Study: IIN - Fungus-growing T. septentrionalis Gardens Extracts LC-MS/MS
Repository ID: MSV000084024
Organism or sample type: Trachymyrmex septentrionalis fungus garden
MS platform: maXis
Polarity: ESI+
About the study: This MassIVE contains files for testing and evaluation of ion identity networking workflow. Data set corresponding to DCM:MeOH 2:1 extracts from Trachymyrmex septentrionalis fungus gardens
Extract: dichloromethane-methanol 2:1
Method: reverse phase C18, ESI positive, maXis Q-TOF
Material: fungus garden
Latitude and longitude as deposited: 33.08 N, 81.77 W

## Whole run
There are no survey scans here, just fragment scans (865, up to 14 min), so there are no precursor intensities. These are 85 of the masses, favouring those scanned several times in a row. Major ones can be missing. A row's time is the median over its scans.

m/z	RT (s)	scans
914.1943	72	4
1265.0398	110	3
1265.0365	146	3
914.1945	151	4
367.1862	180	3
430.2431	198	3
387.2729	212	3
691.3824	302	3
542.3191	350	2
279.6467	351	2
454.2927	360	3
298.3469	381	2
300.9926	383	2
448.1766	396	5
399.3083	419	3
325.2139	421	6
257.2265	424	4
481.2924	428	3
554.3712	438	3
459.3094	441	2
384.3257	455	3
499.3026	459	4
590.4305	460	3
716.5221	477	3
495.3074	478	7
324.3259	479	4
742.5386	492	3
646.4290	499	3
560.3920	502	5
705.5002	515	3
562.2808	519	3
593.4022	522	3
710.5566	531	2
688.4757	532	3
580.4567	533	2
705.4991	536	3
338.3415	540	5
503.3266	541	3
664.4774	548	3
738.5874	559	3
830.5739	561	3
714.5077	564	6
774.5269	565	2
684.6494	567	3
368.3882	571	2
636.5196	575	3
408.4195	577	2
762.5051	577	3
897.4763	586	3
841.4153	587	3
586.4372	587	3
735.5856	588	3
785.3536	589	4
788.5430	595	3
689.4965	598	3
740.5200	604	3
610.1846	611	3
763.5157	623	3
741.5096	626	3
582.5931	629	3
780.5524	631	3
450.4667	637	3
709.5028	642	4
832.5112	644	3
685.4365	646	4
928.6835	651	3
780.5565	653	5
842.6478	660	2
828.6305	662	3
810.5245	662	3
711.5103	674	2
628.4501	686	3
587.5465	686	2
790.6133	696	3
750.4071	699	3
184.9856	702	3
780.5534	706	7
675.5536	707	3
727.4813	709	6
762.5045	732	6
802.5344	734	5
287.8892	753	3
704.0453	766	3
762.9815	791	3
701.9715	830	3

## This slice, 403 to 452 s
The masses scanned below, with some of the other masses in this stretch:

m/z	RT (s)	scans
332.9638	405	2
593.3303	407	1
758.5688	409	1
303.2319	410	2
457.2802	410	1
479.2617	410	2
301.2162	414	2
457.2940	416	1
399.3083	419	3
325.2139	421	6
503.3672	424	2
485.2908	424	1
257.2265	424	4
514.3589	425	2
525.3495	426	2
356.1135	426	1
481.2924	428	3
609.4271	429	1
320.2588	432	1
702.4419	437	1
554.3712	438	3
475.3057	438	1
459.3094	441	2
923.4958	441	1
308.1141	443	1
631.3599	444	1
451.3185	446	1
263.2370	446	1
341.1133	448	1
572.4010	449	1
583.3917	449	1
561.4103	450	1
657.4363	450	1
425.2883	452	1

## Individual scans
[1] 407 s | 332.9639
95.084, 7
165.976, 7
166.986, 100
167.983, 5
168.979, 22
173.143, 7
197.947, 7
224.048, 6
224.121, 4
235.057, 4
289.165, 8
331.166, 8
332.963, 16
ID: Likely inorganic or metal-containing ion.

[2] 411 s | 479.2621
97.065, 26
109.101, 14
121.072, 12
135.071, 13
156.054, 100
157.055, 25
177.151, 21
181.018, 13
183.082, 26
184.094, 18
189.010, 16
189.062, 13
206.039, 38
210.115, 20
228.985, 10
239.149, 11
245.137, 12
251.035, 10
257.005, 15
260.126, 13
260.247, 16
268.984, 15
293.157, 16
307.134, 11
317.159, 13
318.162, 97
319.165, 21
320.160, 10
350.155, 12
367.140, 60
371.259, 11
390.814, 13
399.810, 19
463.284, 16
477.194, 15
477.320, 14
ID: Ion C25H44NaO3S2+, likely [M+Na]+ of C25H44O3S2; structure open. Another ion of the same compound would help confirm this.
Fragment ions: 367.140 C17H28NaO3S2+; 307.134 C15H24NaO3S+; 293.157 C17H25O2S+; 109.101 C8H13+; 97.065 C6H9O+

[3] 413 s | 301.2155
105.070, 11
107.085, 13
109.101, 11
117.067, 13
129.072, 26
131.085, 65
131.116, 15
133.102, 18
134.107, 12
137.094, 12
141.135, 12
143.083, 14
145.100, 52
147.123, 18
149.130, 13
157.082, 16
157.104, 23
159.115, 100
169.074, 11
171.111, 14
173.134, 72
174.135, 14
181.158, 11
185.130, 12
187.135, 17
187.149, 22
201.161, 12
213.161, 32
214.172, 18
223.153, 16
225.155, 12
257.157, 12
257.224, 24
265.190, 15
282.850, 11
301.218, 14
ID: Composition C20H29O2+; not identified further. Much of the strong signal is not assigned to this ion.

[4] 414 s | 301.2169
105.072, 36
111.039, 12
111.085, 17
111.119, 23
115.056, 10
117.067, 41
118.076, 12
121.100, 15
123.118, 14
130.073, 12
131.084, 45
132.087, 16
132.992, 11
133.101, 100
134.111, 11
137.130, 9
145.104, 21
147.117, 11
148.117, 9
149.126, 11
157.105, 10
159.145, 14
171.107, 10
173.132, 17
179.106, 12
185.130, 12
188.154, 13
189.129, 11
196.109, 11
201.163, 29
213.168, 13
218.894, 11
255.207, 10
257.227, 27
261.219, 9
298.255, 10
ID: Composition C20H29O2+; not identified further. Much of the strong signal is not assigned to this ion.

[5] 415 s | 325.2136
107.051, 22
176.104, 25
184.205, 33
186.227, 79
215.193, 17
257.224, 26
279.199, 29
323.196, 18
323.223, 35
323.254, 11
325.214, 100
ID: Composition C20H30NaO2+; not identified further. Another ion of the same compound would help confirm this. Much of the strong signal is not assigned to this ion.

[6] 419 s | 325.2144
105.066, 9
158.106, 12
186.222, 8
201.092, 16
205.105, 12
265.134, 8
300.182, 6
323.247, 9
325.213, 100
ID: Composition C20H30NaO2+; not identified further. Another ion of the same compound would help confirm this.

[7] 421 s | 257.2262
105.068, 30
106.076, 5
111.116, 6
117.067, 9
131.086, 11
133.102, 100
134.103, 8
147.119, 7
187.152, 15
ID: Ion formula probably C19H29+. May be an in-source fragment.
Fragment ions: 133.102 C10H13+; 131.086 C10H11+; 111.116 C8H15+

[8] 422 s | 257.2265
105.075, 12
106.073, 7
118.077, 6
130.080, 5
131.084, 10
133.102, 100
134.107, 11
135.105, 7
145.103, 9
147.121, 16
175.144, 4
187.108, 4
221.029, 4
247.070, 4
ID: Ion formula probably C19H29+. May be an in-source fragment.
Fragment ions: 133.102 C10H13+; 131.084 C10H11+

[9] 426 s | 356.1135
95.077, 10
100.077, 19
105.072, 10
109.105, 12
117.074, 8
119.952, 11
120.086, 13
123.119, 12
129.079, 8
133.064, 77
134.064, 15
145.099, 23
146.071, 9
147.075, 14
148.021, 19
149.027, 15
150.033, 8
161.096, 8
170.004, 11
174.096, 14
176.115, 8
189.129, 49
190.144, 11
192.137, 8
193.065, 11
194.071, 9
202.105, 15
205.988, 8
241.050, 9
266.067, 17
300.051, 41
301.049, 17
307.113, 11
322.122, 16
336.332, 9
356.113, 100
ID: Precursor loses C4H8 to 300.051. Small ions: 147.075 C5H11N2O3+, 100.077 C5H10NO+. No formula scored well. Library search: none.

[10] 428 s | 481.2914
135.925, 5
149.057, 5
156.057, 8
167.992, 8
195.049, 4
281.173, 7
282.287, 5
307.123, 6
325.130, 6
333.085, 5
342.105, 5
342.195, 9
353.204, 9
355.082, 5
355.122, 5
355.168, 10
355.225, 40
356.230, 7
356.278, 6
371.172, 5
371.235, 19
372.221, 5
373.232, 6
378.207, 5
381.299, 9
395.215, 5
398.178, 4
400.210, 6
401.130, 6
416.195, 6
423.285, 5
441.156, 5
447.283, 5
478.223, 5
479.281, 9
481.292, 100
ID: Ion formula probably C28H42NaO5+. A better scan would help confirm this.

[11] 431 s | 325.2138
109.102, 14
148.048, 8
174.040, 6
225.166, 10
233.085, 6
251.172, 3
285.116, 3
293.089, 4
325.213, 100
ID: Composition C20H30NaO2+; not identified further. Another ion of the same compound would help confirm this.

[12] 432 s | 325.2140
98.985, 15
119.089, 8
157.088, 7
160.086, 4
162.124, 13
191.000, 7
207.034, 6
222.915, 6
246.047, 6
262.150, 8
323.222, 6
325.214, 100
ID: Composition C20H30NaO2+; not identified further. Another ion of the same compound would help confirm this.

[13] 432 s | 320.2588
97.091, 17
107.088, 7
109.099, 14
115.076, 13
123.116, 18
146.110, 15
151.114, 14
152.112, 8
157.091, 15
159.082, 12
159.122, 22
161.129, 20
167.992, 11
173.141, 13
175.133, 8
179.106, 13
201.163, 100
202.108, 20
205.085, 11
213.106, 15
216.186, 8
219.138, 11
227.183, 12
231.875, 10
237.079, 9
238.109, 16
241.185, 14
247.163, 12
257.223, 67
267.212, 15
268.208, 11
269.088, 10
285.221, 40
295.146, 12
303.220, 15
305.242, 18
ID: Composition C20H34NO2+; not identified further. Much of the strong signal is not assigned to this ion.

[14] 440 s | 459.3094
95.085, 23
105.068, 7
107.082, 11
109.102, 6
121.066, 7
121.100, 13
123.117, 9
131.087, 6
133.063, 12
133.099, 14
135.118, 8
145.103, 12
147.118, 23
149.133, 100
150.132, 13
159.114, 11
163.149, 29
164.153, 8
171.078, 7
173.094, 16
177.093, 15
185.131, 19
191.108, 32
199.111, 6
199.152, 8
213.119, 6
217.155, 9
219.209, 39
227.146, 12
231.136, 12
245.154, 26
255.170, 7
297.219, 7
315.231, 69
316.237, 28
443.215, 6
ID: Ion C28H43O5+, likely [M+H]+ of C28H42O5; structure open.
Fragment ions: 315.231 C21H31O2+; 297.219 C21H29O+; 245.154 C16H21O2+; 231.136 C15H19O2+; 219.209 C16H27+; 199.111 C14H15O+; 185.131 C14H17+; 163.149 C12H19+; 149.133 C11H17+; 147.118 C11H15+; 135.118 C10H15+; 133.063 C9H9O+; 123.117 C9H15+; 121.100 C9H13+; 121.066 C8H9O+; 109.102 C8H13+; 95.085 C7H11+
Structure candidates for C28H42O5 [M+H]+, most likely first: 0.19 Chaxine B, CC(C)C(C)C=CC(C)C1CCC2C(=CC(=O)OC3(C)CCC(O)CC3=O)C(=O)CCC21C; 0.81 not listed

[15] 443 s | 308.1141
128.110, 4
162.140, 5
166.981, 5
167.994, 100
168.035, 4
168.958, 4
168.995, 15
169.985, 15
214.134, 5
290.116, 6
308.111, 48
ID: Likely metal adduct ion.

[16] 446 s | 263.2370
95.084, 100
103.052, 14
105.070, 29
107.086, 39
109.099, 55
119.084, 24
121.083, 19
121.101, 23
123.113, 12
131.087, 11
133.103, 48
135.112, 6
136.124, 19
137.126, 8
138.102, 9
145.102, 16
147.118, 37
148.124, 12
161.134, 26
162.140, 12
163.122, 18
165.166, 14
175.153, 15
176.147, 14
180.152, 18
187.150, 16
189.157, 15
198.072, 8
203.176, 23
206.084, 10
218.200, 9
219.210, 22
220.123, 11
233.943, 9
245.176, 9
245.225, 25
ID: Composition C18H31O+; not identified further.

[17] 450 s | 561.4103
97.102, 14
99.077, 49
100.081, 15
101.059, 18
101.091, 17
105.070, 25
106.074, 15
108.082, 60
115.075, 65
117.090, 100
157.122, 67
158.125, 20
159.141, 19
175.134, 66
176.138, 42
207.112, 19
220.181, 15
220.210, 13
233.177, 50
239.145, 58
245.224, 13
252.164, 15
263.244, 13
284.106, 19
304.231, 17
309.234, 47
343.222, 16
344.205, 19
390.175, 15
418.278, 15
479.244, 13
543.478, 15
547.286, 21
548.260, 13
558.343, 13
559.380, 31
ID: Small ions: 108.082 C7H10N+, 105.070 C8H9+, 97.102 C7H13+. No formula scored well. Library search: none.

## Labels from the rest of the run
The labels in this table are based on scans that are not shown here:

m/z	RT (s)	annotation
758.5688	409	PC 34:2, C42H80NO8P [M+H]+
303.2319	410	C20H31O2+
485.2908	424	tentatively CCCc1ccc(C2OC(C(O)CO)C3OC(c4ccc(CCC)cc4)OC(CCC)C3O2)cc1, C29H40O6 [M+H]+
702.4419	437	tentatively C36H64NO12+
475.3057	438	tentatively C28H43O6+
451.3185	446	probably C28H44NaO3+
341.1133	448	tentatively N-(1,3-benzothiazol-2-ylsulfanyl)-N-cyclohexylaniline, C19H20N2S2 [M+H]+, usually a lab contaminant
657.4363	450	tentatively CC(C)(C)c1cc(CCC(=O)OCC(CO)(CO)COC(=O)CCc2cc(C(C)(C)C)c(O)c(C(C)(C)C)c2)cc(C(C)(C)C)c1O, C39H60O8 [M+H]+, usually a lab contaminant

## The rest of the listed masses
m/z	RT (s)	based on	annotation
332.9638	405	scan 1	probably an inorganic or metal-containing ion
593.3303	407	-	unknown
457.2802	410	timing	probably [M+H]+ of the molecule that gives 479.2617 (C25H44O3S2)
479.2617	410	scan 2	probably C25H44O3S2 [M+Na]+
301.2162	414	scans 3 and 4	probably C20H29O2+ (the spectrum may be mixed)
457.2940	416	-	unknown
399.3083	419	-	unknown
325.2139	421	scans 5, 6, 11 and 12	probably C20H30NaO2+ (the spectrum may be mixed)
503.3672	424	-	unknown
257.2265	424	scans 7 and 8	tentatively C19H29+
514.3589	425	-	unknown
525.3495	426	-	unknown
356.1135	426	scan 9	unknown
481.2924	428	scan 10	tentatively C28H42NaO5+
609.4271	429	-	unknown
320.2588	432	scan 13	probably C20H34NO2+ (the spectrum may be mixed)
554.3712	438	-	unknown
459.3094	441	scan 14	probably C28H42O5 [M+H]+
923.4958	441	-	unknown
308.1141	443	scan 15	probably a metal adduct ion
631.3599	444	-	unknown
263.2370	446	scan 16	probably C18H31O+
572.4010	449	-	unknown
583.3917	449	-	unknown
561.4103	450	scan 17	unknown
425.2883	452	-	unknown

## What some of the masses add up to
- At 410 s, 2 masses probably come from one molecule, C25H44O3S2: 479.2617 [M+Na]+ and 457.2802 [M+H]+.